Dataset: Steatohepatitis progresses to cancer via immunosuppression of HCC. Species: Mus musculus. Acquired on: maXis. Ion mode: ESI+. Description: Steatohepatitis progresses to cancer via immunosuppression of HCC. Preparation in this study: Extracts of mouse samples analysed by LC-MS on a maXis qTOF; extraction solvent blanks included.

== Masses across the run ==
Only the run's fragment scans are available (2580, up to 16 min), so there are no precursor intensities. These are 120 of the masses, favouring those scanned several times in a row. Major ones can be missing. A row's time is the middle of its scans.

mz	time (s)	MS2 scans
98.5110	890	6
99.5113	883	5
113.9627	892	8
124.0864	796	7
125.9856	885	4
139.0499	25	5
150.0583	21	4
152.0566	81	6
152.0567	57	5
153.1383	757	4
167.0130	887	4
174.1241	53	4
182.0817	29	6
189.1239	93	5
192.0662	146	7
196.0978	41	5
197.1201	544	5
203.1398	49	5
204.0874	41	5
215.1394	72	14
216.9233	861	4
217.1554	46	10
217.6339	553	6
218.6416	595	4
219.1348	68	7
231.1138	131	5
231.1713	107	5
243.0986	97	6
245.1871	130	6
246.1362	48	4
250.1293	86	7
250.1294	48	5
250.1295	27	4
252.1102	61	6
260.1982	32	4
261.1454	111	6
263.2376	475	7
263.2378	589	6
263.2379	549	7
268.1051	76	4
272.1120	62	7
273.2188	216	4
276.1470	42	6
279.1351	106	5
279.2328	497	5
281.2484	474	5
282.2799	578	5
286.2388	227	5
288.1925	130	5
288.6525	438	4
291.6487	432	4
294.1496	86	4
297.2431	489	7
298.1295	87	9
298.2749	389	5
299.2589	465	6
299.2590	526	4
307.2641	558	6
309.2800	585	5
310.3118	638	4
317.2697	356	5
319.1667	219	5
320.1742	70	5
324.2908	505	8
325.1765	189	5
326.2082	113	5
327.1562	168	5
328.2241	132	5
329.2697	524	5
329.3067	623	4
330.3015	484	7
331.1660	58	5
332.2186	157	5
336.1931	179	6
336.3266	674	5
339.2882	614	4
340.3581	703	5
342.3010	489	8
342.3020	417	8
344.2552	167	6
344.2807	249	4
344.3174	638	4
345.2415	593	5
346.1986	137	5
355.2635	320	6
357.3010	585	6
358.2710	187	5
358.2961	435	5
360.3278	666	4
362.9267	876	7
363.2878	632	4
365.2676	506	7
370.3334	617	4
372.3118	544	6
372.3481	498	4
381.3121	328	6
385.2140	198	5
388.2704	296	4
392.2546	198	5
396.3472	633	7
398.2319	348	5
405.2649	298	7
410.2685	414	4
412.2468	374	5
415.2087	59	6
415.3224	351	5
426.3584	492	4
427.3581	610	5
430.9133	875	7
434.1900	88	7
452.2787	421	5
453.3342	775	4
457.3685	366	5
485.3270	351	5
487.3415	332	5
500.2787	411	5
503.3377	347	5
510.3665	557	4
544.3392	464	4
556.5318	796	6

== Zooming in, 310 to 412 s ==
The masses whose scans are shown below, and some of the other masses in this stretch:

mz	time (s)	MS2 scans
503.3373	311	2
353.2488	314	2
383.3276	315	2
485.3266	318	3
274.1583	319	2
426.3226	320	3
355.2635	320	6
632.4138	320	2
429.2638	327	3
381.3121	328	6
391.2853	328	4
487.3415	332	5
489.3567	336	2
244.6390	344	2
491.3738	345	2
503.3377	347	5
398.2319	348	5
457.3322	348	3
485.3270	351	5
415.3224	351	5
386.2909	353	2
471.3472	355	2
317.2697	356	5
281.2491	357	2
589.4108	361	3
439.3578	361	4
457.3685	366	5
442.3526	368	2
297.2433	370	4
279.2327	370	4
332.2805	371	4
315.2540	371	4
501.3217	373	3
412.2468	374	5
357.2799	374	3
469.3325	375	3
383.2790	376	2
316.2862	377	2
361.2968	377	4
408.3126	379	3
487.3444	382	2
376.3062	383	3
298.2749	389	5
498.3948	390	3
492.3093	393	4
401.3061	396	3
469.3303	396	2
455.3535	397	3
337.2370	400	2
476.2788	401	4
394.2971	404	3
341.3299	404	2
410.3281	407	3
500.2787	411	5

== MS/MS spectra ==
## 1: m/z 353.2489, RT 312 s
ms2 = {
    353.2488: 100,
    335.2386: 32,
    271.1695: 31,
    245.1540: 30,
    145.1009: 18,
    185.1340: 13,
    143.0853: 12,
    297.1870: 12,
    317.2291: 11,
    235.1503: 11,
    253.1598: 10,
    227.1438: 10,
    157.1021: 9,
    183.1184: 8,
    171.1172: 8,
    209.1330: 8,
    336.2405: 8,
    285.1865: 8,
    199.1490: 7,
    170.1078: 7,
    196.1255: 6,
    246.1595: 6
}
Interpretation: The ion is C24H33O2+. May be an in-source fragment.
Peaks:
  353.2488 C24H33O2+ (precursor)
  335.2386 C24H31O+ loss of H2O
  297.1870 C20H25O2+ loss of C4H8
  285.1865 C19H25O2+ loss of C5H8
  271.1695 C18H23O2+ loss of C6H10
  253.1598 C18H21O+
  245.1540 C16H21O2+
  227.1438 C16H19O+
  209.1330 C16H17+
  199.1490 C15H19+
  196.1255 C15H16+•
  171.1172 C13H15+
  170.1078 C13H14+•
  157.1021 C12H13+
  145.1009 C11H13+
  143.0853 C11H11+

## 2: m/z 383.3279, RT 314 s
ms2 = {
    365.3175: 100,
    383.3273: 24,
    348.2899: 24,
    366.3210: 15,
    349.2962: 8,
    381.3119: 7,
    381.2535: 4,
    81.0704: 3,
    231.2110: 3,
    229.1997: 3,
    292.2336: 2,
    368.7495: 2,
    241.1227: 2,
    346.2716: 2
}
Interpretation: Ion C22H43N2O3+, likely [M+H]+ of C22H42N2O3; structure open.
Peaks:
  383.3273 C22H43N2O3+ (precursor)
  365.3175 C22H41N2O2+ loss of H2O
  348.2899 C22H38NO2+ loss of H2O + NH3

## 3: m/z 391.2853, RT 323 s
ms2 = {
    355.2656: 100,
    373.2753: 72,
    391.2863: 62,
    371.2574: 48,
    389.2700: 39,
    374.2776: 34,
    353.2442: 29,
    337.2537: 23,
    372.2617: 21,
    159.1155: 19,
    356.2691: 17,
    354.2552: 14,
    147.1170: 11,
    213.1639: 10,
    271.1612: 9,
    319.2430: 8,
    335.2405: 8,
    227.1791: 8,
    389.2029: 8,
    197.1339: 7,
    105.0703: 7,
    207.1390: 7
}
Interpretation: The ion is C24H39O4+. May be an in-source fragment.
Peaks:
  391.2863 C24H39O4+ (precursor)
  373.2753 C24H37O3+ loss of H2O
  355.2656 C24H35O2+ loss of 2 H2O
  354.2552 C24H34O2+•
  337.2537 C24H33O+ loss of 3 H2O
  319.2430 C24H31+
  227.1791 C17H23+
  213.1639 C16H21+
  207.1390 C13H19O2+
  197.1339 C15H17+
  147.1170 C11H15+
  105.0703 C8H9+

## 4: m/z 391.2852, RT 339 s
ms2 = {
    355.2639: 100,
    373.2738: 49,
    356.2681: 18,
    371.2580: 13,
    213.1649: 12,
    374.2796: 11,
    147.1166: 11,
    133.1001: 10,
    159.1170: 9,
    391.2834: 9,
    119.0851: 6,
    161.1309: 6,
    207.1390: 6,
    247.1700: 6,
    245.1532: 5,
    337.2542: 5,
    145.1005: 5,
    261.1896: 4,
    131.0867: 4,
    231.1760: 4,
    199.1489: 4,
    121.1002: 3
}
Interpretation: The ion is C24H39O4+.
Peaks:
  391.2834 C24H39O4+ (precursor)
  373.2738 C24H37O3+ loss of H2O
  355.2639 C24H35O2+ loss of 2 H2O
  337.2542 C24H33O+ loss of 3 H2O
  247.1700 C16H23O2+
  245.1532 C16H21O2+
  213.1649 C16H21+
  207.1390 C13H19O2+
  159.1170 C12H15+
  147.1166 C11H15+
  145.1005 C11H13+
  133.1001 C10H13+
  119.0851 C9H11+

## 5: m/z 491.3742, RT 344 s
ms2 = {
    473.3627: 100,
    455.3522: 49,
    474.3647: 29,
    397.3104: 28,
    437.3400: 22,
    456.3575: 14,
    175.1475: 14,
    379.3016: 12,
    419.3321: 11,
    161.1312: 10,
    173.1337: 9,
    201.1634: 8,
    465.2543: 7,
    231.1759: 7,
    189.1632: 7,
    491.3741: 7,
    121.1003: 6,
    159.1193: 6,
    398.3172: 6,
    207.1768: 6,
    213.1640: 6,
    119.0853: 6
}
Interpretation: The ion is C30H51O5+.
Peaks:
  491.3741 C30H51O5+ (precursor)
  473.3627 C30H49O4+ loss of H2O
  455.3522 C30H47O3+ loss of 2 H2O
  437.3400 C30H45O2+ loss of 3 H2O
  419.3321 C30H43O+
  397.3104 C27H41O2+
  379.3016 C27H39O+
  231.1759 C16H23O+
  213.1640 C16H21+
  201.1634 C15H21+
  189.1632 C14H21+
  175.1475 C13H19+
  173.1337 C13H17+
  121.1003 C9H13+
  119.0853 C9H11+

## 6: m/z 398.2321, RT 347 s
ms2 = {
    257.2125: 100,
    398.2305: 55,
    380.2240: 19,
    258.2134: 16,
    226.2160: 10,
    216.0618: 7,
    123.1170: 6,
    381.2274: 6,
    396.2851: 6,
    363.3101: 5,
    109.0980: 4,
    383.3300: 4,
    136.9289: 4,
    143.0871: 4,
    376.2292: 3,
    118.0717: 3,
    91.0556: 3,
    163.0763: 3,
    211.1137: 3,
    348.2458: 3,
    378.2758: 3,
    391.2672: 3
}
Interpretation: lysophosphatidylethanolamine; LPE 12:0; C17H36NO7P; [M+H]+.
Peaks:
  398.2305 C17H37NO7P+ (precursor)
  257.2125 C15H29O3+
  226.2160 C14H28NO+
  216.0618 C5H15NO6P+
  123.1170 C9H15+

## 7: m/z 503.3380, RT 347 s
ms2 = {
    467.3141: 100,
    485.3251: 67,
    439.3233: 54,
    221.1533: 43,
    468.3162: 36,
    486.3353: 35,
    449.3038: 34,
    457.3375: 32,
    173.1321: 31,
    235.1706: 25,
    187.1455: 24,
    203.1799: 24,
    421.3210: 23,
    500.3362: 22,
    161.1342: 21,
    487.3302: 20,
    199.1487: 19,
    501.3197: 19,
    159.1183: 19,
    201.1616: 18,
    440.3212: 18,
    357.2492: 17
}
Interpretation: The ion is C30H47O6+.
Peaks:
  486.3353 C30H46O5+•
  485.3251 C30H45O5+ loss of H2O
  467.3141 C30H43O4+ loss of 2 H2O
  449.3038 C30H41O3+ loss of 3 H2O
  439.3233 C29H43O3+ loss of CH2O2 + H2O
  235.1706 C15H23O2+
  221.1533 C14H21O2+
  203.1799 C15H23+
  199.1487 C15H19+
  173.1321 C13H17+

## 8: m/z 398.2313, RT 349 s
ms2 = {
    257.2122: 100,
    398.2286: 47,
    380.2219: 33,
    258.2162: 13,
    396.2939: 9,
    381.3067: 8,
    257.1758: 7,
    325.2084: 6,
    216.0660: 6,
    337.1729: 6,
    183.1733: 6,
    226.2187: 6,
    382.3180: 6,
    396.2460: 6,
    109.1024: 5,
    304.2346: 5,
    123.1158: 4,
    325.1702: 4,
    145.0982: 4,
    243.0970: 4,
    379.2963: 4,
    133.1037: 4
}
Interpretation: Level 3: LPE 12:0 | C17H36NO7P | [M+H]+.
Peaks:
  398.2286 C17H37NO7P+ (precursor)
  380.2219 C17H35NO6P+ loss of H2O
  257.2122 C15H29O3+
  257.1758 C14H25O4+
  183.1733 C12H23O+
  123.1158 C9H15+

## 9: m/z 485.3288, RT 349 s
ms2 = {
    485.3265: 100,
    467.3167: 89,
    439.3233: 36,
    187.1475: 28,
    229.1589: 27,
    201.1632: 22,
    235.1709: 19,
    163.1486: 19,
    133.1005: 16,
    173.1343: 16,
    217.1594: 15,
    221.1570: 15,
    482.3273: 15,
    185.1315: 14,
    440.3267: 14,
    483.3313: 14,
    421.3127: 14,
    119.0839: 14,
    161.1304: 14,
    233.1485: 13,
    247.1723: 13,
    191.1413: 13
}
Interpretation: The ion is C30H45O5+.
Peaks:
  485.3265 C30H45O5+ (precursor)
  467.3167 C30H43O4+ loss of H2O
  439.3233 C29H43O3+ loss of CH2O2
  421.3127 C29H41O2+ loss of CH2O2 + H2O
  235.1709 C15H23O2+
  229.1589 C16H21O+
  217.1594 C15H21O+
  201.1632 C15H21+
  187.1475 C14H19+
  185.1315 C14H17+
  163.1486 C12H19+
  133.1005 C10H13+

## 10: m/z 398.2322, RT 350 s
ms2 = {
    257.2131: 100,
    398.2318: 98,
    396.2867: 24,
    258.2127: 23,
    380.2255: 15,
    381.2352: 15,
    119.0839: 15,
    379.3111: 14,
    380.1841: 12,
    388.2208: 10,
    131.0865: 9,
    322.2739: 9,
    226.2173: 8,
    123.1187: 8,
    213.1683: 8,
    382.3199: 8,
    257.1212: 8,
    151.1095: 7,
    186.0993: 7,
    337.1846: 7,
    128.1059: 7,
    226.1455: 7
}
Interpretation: LPE 12:0, C17H36NO7P, [M+H]+; lysophosphatidylethanolamine by its class-specific fragments. Branching and the place of the chain on the backbone are not determined.
Peaks:
  398.2318 C17H37NO7P+ (precursor)
  226.2173 C14H28NO+
  131.0865 C10H11+
  128.1059 C7H14NO+

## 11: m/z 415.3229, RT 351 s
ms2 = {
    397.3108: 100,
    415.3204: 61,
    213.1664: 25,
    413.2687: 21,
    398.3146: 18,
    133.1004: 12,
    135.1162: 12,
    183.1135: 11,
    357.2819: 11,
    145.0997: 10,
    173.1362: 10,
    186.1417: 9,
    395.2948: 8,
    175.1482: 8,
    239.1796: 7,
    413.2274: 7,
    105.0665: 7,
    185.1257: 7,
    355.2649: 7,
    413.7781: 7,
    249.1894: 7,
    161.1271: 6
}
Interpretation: The ion is C27H43O3+. Likely class: Steroids and steroid derivatives.
Peaks:
  415.3204 C27H43O3+ (precursor)
  397.3108 C27H41O2+ loss of H2O
  355.2649 C24H35O2+ loss of C3H8O
  239.1796 C18H23+
  175.1482 C13H19+
  135.1162 C10H15+
  133.1004 C10H13+

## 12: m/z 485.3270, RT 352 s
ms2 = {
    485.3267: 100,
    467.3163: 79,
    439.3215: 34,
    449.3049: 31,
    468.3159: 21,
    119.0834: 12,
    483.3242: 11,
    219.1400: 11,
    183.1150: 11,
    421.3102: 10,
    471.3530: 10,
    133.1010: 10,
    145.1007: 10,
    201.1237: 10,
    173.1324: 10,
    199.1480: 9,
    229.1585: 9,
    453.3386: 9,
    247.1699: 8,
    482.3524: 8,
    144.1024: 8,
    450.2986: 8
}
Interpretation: The ion is C30H45O5+.
Peaks:
  485.3267 C30H45O5+ (precursor)
  467.3163 C30H43O4+ loss of H2O
  449.3049 C30H41O3+ loss of 2 H2O
  439.3215 C29H43O3+ loss of CH2O2
  421.3102 C29H41O2+ loss of CH2O2 + H2O
  247.1699 C16H23O2+
  229.1585 C16H21O+
  199.1480 C15H19+
  173.1324 C13H17+
  145.1007 C11H13+
  133.1010 C10H13+

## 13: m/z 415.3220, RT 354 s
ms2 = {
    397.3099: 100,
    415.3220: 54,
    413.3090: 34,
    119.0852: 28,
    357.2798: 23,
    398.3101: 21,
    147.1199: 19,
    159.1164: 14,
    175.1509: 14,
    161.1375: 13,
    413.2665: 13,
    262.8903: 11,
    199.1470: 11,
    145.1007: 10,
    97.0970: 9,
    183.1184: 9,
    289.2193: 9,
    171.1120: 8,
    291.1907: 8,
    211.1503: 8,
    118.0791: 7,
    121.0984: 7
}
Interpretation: The ion is C27H43O3+.
Peaks:
  415.3220 C27H43O3+ (precursor)
  397.3099 C27H41O2+ loss of H2O
  357.2798 C24H37O2+ loss of C3H6O
  199.1470 C15H19+
  159.1164 C12H15+
  145.1007 C11H13+
  119.0852 C9H11+

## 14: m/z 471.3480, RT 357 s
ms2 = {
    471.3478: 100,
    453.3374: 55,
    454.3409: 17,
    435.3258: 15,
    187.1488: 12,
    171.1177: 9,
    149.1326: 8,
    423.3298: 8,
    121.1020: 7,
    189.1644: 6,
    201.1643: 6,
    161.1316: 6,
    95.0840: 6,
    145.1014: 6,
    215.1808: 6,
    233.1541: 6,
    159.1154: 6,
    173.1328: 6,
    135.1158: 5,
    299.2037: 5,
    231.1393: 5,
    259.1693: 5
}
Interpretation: The ion is C30H47O4+.
Ranked candidates for C30H46O4 [M+H]+:
  0.07 3beta-3,24-Dihydroxy-9(11),12-oleanadien-30-oic acid, CC1(C(=O)O)CCC2(C)CCC3(C)C(=CC=C4C5(C)CCC(O)C(C)(CO)C5CCC43C)C2C1
  0.04 CC12CC(OC1=O)C1(C)CCC3(C)C(=CCC4C5(C)CCC(O)C(C)(CO)C5CCC43C)C1C2
  0.89 not listed
Peaks:
  471.3478 C30H47O4+ (precursor)
  453.3374 C30H45O3+ loss of H2O
  435.3258 C30H43O2+ loss of 2 H2O
  259.1693 C17H23O2+
  233.1541 C15H21O2+
  231.1393 C15H19O2+
  215.1808 C16H23+
  201.1643 C15H21+
  189.1644 C14H21+
  187.1488 C14H19+
  173.1328 C13H17+
  171.1177 C13H15+
  161.1316 C12H17+
  149.1326 C11H17+
  145.1014 C11H13+
  135.1158 C10H15+
  121.1020 C9H13+

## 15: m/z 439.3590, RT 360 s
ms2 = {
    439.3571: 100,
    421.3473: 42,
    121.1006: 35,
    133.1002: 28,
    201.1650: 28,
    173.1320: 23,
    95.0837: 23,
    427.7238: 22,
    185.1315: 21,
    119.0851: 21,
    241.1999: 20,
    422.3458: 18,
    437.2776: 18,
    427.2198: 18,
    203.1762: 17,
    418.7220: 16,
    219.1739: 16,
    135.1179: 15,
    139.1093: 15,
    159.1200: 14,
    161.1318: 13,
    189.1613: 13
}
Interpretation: The ion is C30H47O2+. Likely class: Prenol lipids.
Peaks:
  439.3571 C30H47O2+ (precursor)
  421.3473 C30H45O+ loss of H2O
  219.1739 C15H23O+
  201.1650 C15H21+
  185.1315 C14H17+
  173.1320 C13H17+
  161.1318 C12H17+
  135.1179 C10H15+
  133.1002 C10H13+
  121.1006 C9H13+
  119.0851 C9H11+

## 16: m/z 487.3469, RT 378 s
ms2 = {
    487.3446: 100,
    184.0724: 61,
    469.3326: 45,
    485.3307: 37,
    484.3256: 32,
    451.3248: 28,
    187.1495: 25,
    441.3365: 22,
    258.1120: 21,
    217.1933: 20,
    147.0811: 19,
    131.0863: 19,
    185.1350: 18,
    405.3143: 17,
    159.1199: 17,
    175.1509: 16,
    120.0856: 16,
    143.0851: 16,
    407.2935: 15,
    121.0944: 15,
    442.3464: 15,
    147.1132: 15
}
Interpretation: Mass differences fit 2 H2O to 451.3248. Low-mass fragments fit 143.0851 C11H11+, 131.0863 C10H11+. Formula: undetermined. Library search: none.

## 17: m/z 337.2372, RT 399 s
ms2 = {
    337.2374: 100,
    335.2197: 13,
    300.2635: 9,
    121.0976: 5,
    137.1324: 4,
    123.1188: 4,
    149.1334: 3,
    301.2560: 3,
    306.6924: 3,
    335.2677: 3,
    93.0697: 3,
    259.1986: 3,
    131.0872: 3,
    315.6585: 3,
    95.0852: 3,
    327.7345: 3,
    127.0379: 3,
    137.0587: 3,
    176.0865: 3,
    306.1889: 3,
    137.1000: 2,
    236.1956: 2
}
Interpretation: Ion formula probably C20H33O4+.

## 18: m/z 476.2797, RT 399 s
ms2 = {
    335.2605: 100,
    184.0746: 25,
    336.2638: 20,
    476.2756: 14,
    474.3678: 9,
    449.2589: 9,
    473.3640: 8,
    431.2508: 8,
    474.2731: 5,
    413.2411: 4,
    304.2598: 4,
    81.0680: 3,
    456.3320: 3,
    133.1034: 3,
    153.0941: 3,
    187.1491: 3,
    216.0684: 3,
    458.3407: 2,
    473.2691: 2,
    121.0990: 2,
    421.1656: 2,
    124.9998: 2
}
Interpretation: The ion is C23H43NO7P+. Likely class: Glycerophospholipids. A better scan would help confirm this.
Peaks:
  476.2756 C23H43NO7P+ (precursor)
  335.2605 C21H35O3+

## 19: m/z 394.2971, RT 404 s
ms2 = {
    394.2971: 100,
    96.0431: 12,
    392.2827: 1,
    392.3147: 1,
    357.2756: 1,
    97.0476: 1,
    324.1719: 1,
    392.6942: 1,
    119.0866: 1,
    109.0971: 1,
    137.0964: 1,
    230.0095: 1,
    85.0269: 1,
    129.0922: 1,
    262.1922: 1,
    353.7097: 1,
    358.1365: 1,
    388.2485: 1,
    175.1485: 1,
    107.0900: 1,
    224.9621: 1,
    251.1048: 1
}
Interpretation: Ion formula probably C23H40NO4+. A better scan would help confirm this.

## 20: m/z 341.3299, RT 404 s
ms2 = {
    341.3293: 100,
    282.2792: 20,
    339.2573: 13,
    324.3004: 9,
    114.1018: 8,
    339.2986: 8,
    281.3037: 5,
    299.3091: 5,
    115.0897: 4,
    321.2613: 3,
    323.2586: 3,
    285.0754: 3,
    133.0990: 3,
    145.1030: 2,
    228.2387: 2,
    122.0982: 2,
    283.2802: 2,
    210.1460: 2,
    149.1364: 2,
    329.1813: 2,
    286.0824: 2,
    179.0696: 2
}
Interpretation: Tentatively N-[4-(diaminomethylideneamino)butyl]tetradecanamide, CCCCCCCCCCCCCC(=O)NCCCCN=C(N)N or a related isomer (C19H40N4O, [M+H]+).

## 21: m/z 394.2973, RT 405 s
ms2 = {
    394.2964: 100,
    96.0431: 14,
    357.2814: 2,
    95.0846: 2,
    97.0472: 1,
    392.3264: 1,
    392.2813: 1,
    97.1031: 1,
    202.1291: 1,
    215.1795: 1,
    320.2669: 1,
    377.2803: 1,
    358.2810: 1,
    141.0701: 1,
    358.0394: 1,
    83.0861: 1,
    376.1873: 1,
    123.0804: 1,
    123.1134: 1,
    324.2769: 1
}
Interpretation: Ion formula probably C23H40NO4+. A better scan would help confirm this.

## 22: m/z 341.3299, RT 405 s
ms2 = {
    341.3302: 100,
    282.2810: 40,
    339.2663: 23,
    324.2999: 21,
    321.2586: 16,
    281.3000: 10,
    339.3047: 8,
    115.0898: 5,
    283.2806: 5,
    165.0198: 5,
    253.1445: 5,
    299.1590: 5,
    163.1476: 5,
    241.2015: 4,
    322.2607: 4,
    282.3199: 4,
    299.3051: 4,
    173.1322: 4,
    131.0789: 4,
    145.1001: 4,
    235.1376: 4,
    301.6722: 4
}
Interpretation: Formula: undetermined. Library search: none.

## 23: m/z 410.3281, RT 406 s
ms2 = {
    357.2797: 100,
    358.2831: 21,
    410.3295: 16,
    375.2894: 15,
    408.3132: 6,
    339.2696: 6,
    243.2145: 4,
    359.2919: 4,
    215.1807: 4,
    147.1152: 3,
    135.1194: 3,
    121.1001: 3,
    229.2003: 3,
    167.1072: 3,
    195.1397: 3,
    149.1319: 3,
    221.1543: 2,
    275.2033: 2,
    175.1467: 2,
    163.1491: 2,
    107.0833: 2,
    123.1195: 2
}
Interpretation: Likely ChenoDeoxyCholic acid, CC(CCC(=O)O)C1CCC2C3C(O)CC4CC(O)CCC4(C)C3CCC12C or a close isomer (C24H40O4, [M+NH4]+). Likely class: Steroids and steroid derivatives.
Peaks:
  410.3295 C24H44NO4+ (precursor)
  375.2894 C24H39O3+ loss of H2O + NH3
  357.2797 C24H37O2+ loss of 2 H2O + NH3
  339.2696 C24H35O+
  215.1807 C16H23+

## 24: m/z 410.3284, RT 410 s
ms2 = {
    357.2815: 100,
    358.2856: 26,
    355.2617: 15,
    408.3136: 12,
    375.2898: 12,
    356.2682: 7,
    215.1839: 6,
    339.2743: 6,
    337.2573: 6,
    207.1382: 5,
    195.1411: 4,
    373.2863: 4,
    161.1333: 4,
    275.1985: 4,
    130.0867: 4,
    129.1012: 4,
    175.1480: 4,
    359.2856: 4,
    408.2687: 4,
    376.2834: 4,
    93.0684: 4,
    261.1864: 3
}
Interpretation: The ion is C24H44NO4+. A better scan would help confirm this.

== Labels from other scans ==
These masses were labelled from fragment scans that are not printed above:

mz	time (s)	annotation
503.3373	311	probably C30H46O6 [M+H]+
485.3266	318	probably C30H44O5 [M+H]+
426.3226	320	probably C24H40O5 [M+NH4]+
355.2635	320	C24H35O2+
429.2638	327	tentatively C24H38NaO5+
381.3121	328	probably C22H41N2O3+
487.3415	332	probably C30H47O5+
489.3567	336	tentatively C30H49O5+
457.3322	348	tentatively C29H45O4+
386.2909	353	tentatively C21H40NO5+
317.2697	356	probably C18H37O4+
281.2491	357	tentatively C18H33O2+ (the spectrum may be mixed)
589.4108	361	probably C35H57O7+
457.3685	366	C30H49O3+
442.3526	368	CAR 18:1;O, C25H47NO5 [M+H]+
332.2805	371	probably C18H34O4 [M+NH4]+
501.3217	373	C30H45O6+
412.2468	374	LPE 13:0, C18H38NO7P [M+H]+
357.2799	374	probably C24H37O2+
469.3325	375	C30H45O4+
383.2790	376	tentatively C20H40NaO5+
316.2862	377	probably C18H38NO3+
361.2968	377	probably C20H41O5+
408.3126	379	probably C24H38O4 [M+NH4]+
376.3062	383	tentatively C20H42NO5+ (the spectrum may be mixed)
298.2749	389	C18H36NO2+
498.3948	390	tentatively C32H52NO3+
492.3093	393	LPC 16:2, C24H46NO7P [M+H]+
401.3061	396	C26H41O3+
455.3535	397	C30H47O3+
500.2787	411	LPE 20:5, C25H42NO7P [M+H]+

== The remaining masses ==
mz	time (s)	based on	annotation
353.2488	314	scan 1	C24H33O2+
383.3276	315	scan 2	probably C22H42N2O3 [M+H]+
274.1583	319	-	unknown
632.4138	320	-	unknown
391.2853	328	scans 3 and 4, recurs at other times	C24H39O4+ (perhaps background, or a peak's tail)
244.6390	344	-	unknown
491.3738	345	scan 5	C30H51O5+
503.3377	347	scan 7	C30H47O6+
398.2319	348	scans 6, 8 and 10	LPE 12:0, C17H36NO7P [M+H]+
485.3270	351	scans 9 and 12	C30H45O5+
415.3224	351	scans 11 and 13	C27H43O3+
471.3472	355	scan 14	C30H47O4+
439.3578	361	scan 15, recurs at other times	C30H47O2+ (perhaps background, or a peak's tail)
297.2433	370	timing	probably [M+H-H2O]+ of the molecule that gives 332.2805 (C18H34O4)
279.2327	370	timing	probably [M+H-2H2O]+ of the molecule that gives 332.2805 (C18H34O4)
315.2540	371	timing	probably [M+H]+ of the molecule that gives 332.2805 (C18H34O4)
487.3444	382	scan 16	unknown
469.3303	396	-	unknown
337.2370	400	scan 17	tentatively C20H33O4+
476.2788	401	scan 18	probably C23H43NO7P+
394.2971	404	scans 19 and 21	tentatively C23H40NO4+
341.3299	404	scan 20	tentatively N-[4-(diaminomethylideneamino)butyl]tetradecanamide or an isomer, C19H40N4O [M+H]+
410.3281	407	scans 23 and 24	likely ChenoDeoxyCholic acid or an isomer, C24H40O4 [M+NH4]+

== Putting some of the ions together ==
- At 371 s, 4 masses probably come from one molecule, C18H34O4: 332.2805 [M+NH4]+, 315.2540 [M+H]+, 297.2433 [M+H-H2O]+ and 279.2327 [M+H-2H2O]+.